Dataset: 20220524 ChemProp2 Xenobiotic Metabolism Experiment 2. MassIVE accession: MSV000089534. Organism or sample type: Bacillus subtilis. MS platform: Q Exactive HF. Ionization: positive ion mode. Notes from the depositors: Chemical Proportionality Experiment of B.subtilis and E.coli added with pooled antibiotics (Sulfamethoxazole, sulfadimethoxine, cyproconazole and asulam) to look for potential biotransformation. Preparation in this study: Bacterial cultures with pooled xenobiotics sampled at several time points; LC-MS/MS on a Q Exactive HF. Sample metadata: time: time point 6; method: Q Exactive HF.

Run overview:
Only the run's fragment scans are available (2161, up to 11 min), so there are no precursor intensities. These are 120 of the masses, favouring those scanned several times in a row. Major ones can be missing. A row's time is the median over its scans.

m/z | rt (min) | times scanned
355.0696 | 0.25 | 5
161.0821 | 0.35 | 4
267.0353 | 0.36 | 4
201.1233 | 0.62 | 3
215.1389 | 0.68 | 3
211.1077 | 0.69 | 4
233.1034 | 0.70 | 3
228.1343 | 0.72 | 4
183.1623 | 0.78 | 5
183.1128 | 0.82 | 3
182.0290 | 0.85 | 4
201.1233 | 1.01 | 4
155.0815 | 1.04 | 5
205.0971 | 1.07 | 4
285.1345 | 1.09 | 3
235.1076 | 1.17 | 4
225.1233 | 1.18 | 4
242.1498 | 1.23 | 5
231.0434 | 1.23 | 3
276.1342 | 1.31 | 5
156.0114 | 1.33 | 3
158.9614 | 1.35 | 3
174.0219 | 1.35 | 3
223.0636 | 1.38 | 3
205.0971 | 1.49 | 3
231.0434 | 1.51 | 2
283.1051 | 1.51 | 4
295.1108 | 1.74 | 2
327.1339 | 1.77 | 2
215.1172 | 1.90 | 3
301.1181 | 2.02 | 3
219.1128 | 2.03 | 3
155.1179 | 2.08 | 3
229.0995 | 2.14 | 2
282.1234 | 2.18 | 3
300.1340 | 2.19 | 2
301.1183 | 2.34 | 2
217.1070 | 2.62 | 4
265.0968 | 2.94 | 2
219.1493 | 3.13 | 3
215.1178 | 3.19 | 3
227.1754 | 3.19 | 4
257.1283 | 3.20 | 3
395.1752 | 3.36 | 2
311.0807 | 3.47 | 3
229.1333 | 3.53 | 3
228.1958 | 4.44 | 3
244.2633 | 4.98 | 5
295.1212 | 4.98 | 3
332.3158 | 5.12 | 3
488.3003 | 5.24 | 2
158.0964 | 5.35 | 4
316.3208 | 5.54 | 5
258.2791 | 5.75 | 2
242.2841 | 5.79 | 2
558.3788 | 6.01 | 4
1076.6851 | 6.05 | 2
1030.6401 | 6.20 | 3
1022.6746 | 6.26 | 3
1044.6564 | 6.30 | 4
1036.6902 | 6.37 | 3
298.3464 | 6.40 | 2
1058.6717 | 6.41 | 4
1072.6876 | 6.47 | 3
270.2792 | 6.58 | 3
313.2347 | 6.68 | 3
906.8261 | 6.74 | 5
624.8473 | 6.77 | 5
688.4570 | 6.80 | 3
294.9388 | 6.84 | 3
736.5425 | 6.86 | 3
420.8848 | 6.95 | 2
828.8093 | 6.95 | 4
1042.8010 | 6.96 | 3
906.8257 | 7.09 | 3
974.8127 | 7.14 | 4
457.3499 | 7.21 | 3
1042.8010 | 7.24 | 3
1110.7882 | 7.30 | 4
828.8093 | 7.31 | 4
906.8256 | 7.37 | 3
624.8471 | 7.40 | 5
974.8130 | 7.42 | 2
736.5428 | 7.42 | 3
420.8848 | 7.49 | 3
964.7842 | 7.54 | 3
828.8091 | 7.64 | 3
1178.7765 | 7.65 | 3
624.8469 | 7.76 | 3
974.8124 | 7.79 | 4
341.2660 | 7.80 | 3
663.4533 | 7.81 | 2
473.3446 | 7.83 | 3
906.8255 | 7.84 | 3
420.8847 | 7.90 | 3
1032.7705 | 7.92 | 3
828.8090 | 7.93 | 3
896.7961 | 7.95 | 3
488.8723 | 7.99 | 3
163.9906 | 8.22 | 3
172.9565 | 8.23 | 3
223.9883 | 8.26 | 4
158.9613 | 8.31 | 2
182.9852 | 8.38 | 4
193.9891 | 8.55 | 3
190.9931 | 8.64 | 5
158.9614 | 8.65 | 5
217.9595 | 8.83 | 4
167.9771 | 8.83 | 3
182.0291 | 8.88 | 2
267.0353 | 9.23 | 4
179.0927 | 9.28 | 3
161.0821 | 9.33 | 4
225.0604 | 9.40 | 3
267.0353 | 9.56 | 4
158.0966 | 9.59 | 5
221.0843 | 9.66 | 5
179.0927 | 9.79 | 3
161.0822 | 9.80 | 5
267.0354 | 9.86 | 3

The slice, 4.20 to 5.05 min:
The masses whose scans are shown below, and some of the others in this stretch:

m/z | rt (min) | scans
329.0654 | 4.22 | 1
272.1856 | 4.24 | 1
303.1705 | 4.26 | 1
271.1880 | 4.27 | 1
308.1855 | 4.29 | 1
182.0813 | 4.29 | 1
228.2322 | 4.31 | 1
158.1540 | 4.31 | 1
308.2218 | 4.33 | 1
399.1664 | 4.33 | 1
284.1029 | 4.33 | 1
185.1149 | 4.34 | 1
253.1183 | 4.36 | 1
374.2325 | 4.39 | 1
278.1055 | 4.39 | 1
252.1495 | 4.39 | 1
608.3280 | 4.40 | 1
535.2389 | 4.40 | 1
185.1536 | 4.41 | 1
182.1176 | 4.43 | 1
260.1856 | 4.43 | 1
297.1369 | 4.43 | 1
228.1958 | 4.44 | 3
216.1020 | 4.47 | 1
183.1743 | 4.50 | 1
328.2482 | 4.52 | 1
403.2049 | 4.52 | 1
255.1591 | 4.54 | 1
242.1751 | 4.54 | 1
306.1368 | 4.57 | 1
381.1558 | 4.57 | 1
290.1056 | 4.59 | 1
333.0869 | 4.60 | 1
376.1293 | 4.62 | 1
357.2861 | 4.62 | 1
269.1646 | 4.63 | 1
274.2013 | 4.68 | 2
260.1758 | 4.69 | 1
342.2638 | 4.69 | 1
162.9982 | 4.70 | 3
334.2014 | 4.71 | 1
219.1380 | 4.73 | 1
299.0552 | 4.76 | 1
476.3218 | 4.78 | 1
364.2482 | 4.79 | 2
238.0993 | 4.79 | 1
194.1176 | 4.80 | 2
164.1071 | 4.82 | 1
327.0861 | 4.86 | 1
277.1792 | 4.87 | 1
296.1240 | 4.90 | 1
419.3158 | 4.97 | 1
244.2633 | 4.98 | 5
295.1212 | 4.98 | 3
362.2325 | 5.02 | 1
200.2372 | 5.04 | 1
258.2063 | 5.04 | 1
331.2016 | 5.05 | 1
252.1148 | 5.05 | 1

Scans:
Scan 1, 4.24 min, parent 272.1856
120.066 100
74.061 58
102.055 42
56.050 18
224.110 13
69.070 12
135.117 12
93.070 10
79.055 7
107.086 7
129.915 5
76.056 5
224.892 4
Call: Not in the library, but it fragments like a known compound (CCCCCCCCCC(=O)N=C(CO)C(=O)O) offset by +14.0157 = +CH2. That gives C14H25NO4 ([M+H]+). Likely change: one more CH2 (methylated form or homolog). The scaffold is a hypothesis.
Assigned peaks:
  135.117 C10H15+
  120.066 C4H10NO3+
  107.086 C8H11+
  102.055 C4H8NO2+
  93.070 C7H9+
  79.055 C6H7+
  74.061 C3H8NO+
  69.070 C5H9+

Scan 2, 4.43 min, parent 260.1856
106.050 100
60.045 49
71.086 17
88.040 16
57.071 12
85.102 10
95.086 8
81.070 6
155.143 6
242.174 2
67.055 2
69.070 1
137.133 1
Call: [M+H]+, C13H25NO4, CCCCCCCCCC(=O)NC(CO)C(=O)O, Ser-C10:0 [level 2] Isomers are not excluded.
Assigned peaks:
  155.143 C10H19O+ (*C(=O)CCCCCCCCC)
  137.133 C10H17+
  106.050 C3H8NO3+
  95.086 C7H11+
  88.040 C3H6NO2+
  85.102 C6H13+ (*CCCCCC)
  81.070 C6H9+
  71.086 C5H11+ (*CCCCC)
  67.055 C5H7+
  60.045 C2H6NO+
  57.071 C4H9+ (*CCCC)

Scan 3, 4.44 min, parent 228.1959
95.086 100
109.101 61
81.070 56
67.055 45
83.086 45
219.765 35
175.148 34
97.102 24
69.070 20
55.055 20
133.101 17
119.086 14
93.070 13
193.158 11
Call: Composition C13H26NO2+; not identified further. (p = 1.00).
Assigned peaks:
  193.158 C13H21O+ (loss of H2O + NH3)
  175.148 C13H19+ (loss of 2 H2O + NH3)
  133.101 C10H13+
  119.086 C9H11+
  109.101 C8H13+
  97.102 C7H13+
  95.086 C7H11+
  93.070 C7H9+
  83.086 C6H11+
  81.070 C6H9+
  69.070 C5H9+
  67.055 C5H7+
  55.055 C4H7+

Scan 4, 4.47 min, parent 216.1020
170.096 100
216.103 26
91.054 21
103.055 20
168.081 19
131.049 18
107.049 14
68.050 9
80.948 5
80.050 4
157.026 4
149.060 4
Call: 3-phenyl-2-pyrrolylpropanoic acid, C13H13NO2, [M+H]+, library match (level 2). SMILES O=C(O)C(Cc1ccccc1)n1cccc1. Belongs to Phenylpropanoids and polyketides / Phenylpropanoic acids.
Assigned peaks:
  216.103 precursor
  170.096 C12H12N+ (loss of CH2O2)
  168.081 C12H10N+ (loss of CH4O2)
  149.060 C9H9O2+ (*C(Cc1ccccc1)C(=O)O)
  131.049 C9H7O+ (loss of C4H7NO)
  107.049 C7H7O+
  103.055 C8H7+
  91.054 C7H7+ benzyl/tropylium
  80.050 C5H6N+
  68.050 C4H6N+ (*n1cccc1)

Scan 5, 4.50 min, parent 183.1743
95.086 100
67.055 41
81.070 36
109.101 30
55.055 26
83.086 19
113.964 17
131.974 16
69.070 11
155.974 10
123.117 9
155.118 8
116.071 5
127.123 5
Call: Composition C12H23O+; not identified further. (p = 1.00).
Assigned peaks:
  123.117 C9H15+ (loss of C3H8O)
  109.101 C8H13+ (loss of C4H10O)
  95.086 C7H11+ (loss of C5H12O)
  83.086 C6H11+
  81.070 C6H9+
  69.070 C5H9+
  67.055 C5H7+
  55.055 C4H7+
Candidates for C12H22O [M+H]+, with the chance of each:
  dodec-6-en-2-one, CCCCCC=CCCCC(C)=O (0.05)
  something else (0.95)

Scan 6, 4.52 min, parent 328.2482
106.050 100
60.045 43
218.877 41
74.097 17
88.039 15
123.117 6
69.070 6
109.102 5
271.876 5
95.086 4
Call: Ion C18H34NO4+, likely [M+H]+ of C18H33NO4; structure open. (p = 0.91).
Assigned peaks:
  123.117 C9H15+
  109.102 C8H13+
  106.050 C3H8NO3+
  95.086 C7H11+
  88.039 C3H6NO2+
  74.097 C4H12N+
  69.070 C5H9+
  60.045 C2H6NO+

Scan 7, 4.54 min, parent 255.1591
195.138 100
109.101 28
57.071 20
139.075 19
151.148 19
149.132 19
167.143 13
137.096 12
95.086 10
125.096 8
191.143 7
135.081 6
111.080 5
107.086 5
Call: Ion C14H23O4+, likely [M+H]+ of C14H22O4; structure open. (p = 0.91).
Assigned peaks:
  195.138 C12H19O2+ (loss of C2H4O2)
  191.143 C13H19O+ (loss of CH2O2 + H2O)
  167.143 C11H19O+ (loss of C3H4O3)
  151.148 C11H19+
  149.132 C11H17+
  139.075 C8H11O2+
  137.096 C9H13O+
  135.081 C9H11O+
  125.096 C8H13O+
  111.080 C7H11O+
  109.101 C8H13+
  107.086 C8H11+
  95.086 C7H11+
  57.071 C4H9+

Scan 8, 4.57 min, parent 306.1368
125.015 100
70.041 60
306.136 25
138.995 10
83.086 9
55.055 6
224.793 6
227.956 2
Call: Ion C16H21ClN3O+, likely [M+H]+ of C16H20ClN3O; structure open. (p = 1.00).
Assigned peaks:
  306.136 precursor
  138.995 C7H4ClO+
  125.015 C7H6Cl+
  83.086 C6H11+
  55.055 C4H7+
Candidates for C16H20ClN3O [M+H]+, with the chance of each:
  CC(C)(C1CC1)C(O)(Cn1cncn1)c1ccc(Cl)cc1 (0.20)
  something else (0.80)

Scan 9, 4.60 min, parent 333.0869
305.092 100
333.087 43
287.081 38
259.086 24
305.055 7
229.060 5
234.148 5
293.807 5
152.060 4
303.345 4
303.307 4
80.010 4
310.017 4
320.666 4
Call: Ion C19H13N2O4+, likely [M+H]+ of C19H12N2O4; structure open. (p = 0.98). Likely class: Harmala alkaloids.
Assigned peaks:
  333.087 precursor
  305.092 C18H13N2O3+ (loss of CO)
  287.081 C18H11N2O2+ (loss of CH2O2)
  259.086 C17H11N2O+ (loss of C2H2O3)
Candidates for C19H12N2O4 [M+H]+, with the chance of each:
  O=C(O)c1cc2c([nH]c3ccccc32)c(C(=O)c2ccc(O)cc2)n1 (in silico) (0.18)
  something else (0.82)

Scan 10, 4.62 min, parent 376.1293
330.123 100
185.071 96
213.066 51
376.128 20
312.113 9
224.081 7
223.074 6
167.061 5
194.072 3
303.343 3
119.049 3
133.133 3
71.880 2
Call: Ion C21H18N3O4+, likely [M+H]+ of C21H17N3O4; structure open. (p = 0.99).
Assigned peaks:
  376.128 precursor
  330.123 C20H16N3O2+ (loss of CH2O2)
  312.113 C20H14N3O+ (loss of CH2O2 + H2O)
  224.081 C13H10N3O+
  213.066 C12H9N2O2+
  185.071 C11H9N2O+
  167.061 C11H7N2+
Candidates for C21H17N3O4 [M+H]+, with the chance of each:
  O=C(NC(Cc1ccc(O)cc1)C(=O)O)c1nccc2c1[nH]c1ccccc12 (in silico) (0.16)
  O=C(NC(Cc1ccc(O)cc1)C(=O)O)c1cc2c(cn1)[nH]c1ccccc12 (0.11)
  something else (0.73)

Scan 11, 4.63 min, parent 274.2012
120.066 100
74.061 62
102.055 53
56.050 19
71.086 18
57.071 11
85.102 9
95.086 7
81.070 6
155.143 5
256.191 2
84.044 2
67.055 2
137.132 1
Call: Ion C14H28NO4+, likely [M+H]+ of C14H27NO4; structure open. (p = 1.00). Likely class: Carboxylic acids and derivatives.
Assigned peaks:
  155.143 C10H19O+
  120.066 C4H10NO3+
  102.055 C4H8NO2+
  95.086 C7H11+
  85.102 C6H13+
  81.070 C6H9+
  74.061 C3H8NO+
  71.086 C5H11+
  57.071 C4H9+
  56.050 C3H6N+
Candidates for C14H27NO4 [M+H]+, with the chance of each:
  Thr-C10:0, CCCCCCCCCC(=O)NC(C(=O)O)C(C)O (in silico) (0.11)
  something else (0.89)

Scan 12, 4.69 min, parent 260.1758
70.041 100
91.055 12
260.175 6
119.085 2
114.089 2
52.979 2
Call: Ion C15H22N3O+, likely [M+H]+ of C15H21N3O; structure open. (p = 0.99). Likely class: Benzene and substituted derivatives.
Assigned peaks:
  260.175 precursor
  91.055 C7H7+

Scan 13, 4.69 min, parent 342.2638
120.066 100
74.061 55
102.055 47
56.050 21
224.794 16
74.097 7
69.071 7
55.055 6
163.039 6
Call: [M+H]+ of FA 15:1 amide of threonine, C19H35NO4; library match, given at the level the spectrum supports. (N-acyl amide).
Assigned peaks:
  120.066 C4H10NO3+
  102.055 C4H8NO2+
  74.061 C3H8NO+
  69.071 C5H9+
  56.050 C3H6N+
  55.055 C4H7+

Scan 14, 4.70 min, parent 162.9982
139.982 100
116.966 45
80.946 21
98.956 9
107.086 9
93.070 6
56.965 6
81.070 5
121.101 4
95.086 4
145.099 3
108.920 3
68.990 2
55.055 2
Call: Reads as inorganic or metal-containing ion. (p = 0.80)

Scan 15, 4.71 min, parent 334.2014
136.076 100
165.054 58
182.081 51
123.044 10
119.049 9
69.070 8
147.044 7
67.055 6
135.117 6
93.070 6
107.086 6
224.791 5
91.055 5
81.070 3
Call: Ion C19H28NO4+, likely [M+H]+ of C19H27NO4; structure open. (p = 0.98). Likely class: Carboxylic acids and derivatives.
Assigned peaks:
  182.081 C9H12NO3+
  165.054 C9H9O3+
  147.044 C9H7O2+
  136.076 C8H10NO+
  135.117 C10H15+
  123.044 C7H7O2+
  119.049 C8H7O+
  107.086 C8H11+
  93.070 C7H9+
  91.055 C7H7+
  69.070 C5H9+
  67.055 C5H7+

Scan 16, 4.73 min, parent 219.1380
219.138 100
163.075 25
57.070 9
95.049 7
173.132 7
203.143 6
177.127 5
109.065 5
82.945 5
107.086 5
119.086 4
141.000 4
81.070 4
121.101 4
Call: Composition C14H19O2+; not identified further. (p = 0.99).
Assigned peaks:
  219.138 precursor
  177.127 C12H17O+ (loss of C2H2O)
  173.132 C13H17+ (loss of CH2O2)
  163.075 C10H11O2+ (loss of C4H8)
  121.101 C9H13+ (loss of C5H6O2)
  119.086 C9H11+
  109.065 C7H9O+
  107.086 C8H11+
  95.049 C6H7O+
  81.070 C6H9+
  57.070 C4H9+

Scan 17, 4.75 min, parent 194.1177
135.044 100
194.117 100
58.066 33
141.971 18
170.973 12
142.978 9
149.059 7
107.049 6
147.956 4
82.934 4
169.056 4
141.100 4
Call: Tentatively (4-carboxyphenyl)methyl-trimethylazanium, C[N+](C)(C)Cc1ccc(C(=O)O)cc1 (C11H16NO2, [M]+). (p = 0.55).
Assigned peaks:
  194.117 precursor
  149.059 C9H9O2+ (loss of C2H7N)
  135.044 C8H7O2+ (loss of C3H9N)
  107.049 C7H7O+ (loss of C4H9NO)
  58.066 C3H8N+
Candidates for C11H16NO2 [M]+, with the chance of each:
  (4-carboxyphenyl)methyl-trimethylazanium, C[N+](C)(C)Cc1ccc(C(=O)O)cc1 (0.55)
  (3-carboxyphenyl)methyl-trimethylazanium, C[N+](C)(C)Cc1cccc(C(=O)O)c1 (0.06)
  something else (0.39)

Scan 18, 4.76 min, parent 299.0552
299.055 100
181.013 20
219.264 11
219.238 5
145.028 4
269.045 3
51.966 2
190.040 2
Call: Ion formula probably C16H11O6+. (p = 0.71).
Assigned peaks:
  299.055 precursor
  269.045 C15H9O5+ (loss of CH2O)
  181.013 C8H5O5+
  145.028 C9H5O2+
Candidates for C16H10O6 [M+H]+, with the chance of each:
  8,9-dihydroxy-7-phenyl-[1,3]dioxolo[4,5-g]chromen-6-one, O=c1oc2cc3c(c(O)c2c(O)c1-c1ccccc1)OCO3 (0.18)
  Irilone, O=c1c(-c2ccc(O)cc2)coc2cc3c(c(O)c12)OCO3 (0.11)
  Irisone B, O=c1c(-c2ccccc2O)coc2cc3c(c(O)c12)OCO3 (0.10)
  something else (0.61)

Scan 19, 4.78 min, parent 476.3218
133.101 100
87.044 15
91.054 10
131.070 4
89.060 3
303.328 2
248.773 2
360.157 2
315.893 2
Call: Formula candidates: C24H46NO8+ 0.85. Under C24H46NO8+: assigned product ions: 133.101 C10H13+, 91.054 C7H7+, 87.044 C4H7O2+.

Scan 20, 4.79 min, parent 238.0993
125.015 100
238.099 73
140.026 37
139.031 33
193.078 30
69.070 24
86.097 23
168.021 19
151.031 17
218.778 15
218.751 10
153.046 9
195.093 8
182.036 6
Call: Composition C13H17ClNO+; not identified further. (p = 0.96).
Assigned peaks:
  238.099 precursor
  195.093 C12H16Cl+ (loss of HNCO)
  193.078 C12H14Cl+ (loss of CH3NO)
  182.036 C9H9ClNO+ (loss of C4H8)
  168.021 C8H7ClNO+ (loss of C5H10)
  153.046 C9H10Cl+ (loss of C4H7NO)
  151.031 C9H8Cl+ (loss of C4H9NO)
  140.026 C7H7ClN+ (loss of C6H10O)
  139.031 C8H8Cl+ (loss of C5H9NO)
  125.015 C7H6Cl+
  86.097 C5H12N+
  69.070 C5H9+

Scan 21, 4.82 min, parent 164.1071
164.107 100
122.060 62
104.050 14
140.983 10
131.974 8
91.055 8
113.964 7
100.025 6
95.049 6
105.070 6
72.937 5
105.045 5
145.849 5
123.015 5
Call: Ion C10H14NO+, likely [M+H]+ of C10H13NO; structure open. (p = 0.96).
Assigned peaks:
  164.107 precursor
  122.060 C7H8NO+ (loss of C3H6)
  105.070 C8H9+ (loss of C2H5NO)
  104.050 C7H6N+ (loss of C3H8O)
  95.049 C6H7O+ (loss of C4H7N)
  91.055 C7H7+ (loss of C3H7NO)

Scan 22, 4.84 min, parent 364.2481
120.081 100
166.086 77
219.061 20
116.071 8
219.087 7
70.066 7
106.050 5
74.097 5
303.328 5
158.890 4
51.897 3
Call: Ion C21H34NO4+, likely [M+H]+ of C21H33NO4; structure open. (p = 0.89).
Assigned peaks:
  166.086 C9H12NO2+
  120.081 C8H10N+
  116.071 C5H10NO2+
  106.050 C3H8NO3+
  74.097 C4H12N+
  70.066 C4H8N+
Candidates for C21H33NO4 [M+H]+, with the chance of each:
  2-(12-hydroxydodecanoylamino)-3-phenylpropanoic acid, O=C(CCCCCCCCCCCO)NC(Cc1ccccc1)C(=O)O (0.12)
  3-hydroxylauroyl phenylalanine, CCCCCCCCCC(O)CC(=O)NC(Cc1ccccc1)C(=O)O (in silico) (0.04)
  something else (0.84)

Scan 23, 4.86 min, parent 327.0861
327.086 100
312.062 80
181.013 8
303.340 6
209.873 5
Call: Composition C18H15O6+; not identified further. (p = 1.00).
Assigned peaks:
  327.086 precursor
  312.062 C17H12O6+•
  181.013 C8H5O5+

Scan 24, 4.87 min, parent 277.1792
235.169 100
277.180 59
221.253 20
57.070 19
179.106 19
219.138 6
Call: [M+H]+ of C17H24O3; a weak lead is (2,6-ditert-butyl-4-formylphenyl) acetate, CC(=O)Oc1c(C(C)(C)C)cc(C=O)cc1C(C)(C)C or something close to it. (p = 0.51).
Assigned peaks:
  277.180 precursor
  235.169 C15H23O2+ (loss of C2H2O)
  219.138 C14H19O2+ (loss of C3H6O)
  179.106 C11H15O2+ (loss of C6H10O)
  57.070 C4H9+
Candidates for C17H24O3 [M+H]+, with the chance of each:
  (2,6-ditert-butyl-4-formylphenyl) acetate, CC(=O)Oc1c(C(C)(C)C)cc(C=O)cc1C(C)(C)C (0.21)
  (2,4-ditert-butyl-6-formylphenyl) acetate, CC(=O)Oc1c(C=O)cc(C(C)(C)C)cc1C(C)(C)C (0.05)
  (3,6-ditert-butyl-2-formylphenyl) acetate, CC(=O)Oc1c(C(C)(C)C)ccc(C(C)(C)C)c1C=O (0.03)
  CC(=O)OC=C1C=C(C(C)(C)C)C(=O)C(C(C)(C)C)=C1 (0.03)
  something else (0.68)

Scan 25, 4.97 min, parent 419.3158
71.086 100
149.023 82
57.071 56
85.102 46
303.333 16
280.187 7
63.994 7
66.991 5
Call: Ion C26H43O4+, likely [M+H]+ of C26H42O4; structure open. (p = 0.97).
Assigned peaks:
  149.023 C8H5O3+
  85.102 C6H13+
  71.086 C5H11+
  57.071 C4H9+

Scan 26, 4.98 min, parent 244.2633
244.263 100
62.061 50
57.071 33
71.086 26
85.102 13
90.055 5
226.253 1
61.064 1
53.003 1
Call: Ion C15H34NO+, likely [M+H]+ of C15H33NO; structure open. (p = 0.99).
Assigned peaks:
  244.263 precursor
  85.102 C6H13+
  71.086 C5H11+
  62.061 C2H8NO+
  57.071 C4H9+
Candidates for C15H33NO [M+H]+, with the chance of each:
  2-(tridecan-2-ylamino)ethanol, CCCCCCCCCCCC(C)NCCO (0.16)
  something else (0.84)

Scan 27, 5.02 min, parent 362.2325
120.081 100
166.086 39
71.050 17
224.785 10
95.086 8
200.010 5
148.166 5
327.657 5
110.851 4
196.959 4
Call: Ion C21H32NO4+, likely [M+H]+ of C21H31NO4; structure open. (p = 0.95).
Assigned peaks:
  166.086 C9H12NO2+
  120.081 C8H10N+
  95.086 C7H11+
  71.050 C4H7O+

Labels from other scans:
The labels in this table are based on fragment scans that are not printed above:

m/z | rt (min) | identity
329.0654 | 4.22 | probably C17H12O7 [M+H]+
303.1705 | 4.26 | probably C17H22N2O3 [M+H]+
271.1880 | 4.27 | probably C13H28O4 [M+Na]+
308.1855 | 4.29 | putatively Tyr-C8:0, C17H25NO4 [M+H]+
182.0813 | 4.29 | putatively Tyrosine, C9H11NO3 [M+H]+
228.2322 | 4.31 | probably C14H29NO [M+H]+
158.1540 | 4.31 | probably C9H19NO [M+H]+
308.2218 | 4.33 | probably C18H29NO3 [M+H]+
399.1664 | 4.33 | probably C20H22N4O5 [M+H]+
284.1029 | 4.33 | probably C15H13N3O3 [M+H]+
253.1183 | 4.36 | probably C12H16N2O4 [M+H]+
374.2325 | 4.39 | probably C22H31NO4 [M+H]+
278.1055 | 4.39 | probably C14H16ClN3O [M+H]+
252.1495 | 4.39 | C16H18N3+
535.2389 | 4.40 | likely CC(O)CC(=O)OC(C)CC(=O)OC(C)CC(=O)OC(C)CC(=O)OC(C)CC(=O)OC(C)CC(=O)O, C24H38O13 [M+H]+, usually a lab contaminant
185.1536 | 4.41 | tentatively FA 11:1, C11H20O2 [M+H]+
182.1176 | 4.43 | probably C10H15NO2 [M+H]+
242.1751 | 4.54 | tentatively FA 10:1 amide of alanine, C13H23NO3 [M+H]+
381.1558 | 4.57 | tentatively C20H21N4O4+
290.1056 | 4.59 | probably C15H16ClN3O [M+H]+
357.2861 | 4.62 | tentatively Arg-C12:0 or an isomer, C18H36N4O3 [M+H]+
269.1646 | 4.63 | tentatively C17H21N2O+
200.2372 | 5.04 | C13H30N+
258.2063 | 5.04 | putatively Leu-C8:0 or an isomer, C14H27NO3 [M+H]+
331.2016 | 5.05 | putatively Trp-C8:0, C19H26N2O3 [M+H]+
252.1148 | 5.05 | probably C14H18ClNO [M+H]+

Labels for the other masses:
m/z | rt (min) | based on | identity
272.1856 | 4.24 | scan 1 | probably C14H25NO4 [M+H]+
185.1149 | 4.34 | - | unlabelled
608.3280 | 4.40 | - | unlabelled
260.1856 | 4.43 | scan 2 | putatively Ser-C10:0, C13H25NO4 [M+H]+
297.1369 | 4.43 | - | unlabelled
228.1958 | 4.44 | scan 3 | C13H26NO2+
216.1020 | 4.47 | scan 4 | putatively 3-phenyl-2-pyrrolylpropanoic acid, C13H13NO2 [M+H]+
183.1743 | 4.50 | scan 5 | C12H23O+
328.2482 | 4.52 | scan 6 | probably C18H33NO4 [M+H]+
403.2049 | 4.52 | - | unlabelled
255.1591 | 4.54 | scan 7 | probably C14H22O4 [M+H]+
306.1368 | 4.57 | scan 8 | probably C16H20ClN3O [M+H]+
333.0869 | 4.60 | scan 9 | probably C19H12N2O4 [M+H]+
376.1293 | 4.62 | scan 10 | probably C21H17N3O4 [M+H]+
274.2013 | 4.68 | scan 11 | probably C14H27NO4 [M+H]+
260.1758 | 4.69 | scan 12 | probably C15H21N3O [M+H]+
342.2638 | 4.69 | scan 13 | putatively FA 15:1 amide of threonine, C19H35NO4 [M+H]+
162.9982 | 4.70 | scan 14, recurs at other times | probably an inorganic or metal-containing ion (perhaps background, or a peak's tail)
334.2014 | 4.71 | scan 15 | probably C19H27NO4 [M+H]+
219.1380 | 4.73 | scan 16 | C14H19O2+
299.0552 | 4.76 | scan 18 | tentatively C16H11O6+
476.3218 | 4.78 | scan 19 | unlabelled
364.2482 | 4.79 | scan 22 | probably C21H33NO4 [M+H]+
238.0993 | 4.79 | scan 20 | C13H17ClNO+
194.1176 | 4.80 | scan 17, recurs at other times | tentatively (4-carboxyphenyl)methyl-trimethylazanium, C11H16NO2 [M]+, usually a lab contaminant (perhaps background, or a peak's tail)
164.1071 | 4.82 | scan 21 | probably C10H13NO [M+H]+
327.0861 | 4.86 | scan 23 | C18H15O6+
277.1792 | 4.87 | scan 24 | tentatively (2,6-ditert-butyl-4-formylphenyl) acetate or an isomer, C17H24O3 [M+H]+, usually a lab contaminant
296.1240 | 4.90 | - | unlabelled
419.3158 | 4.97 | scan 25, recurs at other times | probably C26H42O4 [M+H]+ (perhaps background, or a peak's tail)
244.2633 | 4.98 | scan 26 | probably C15H33NO [M+H]+
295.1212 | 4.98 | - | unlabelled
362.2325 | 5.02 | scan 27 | probably C21H31NO4 [M+H]+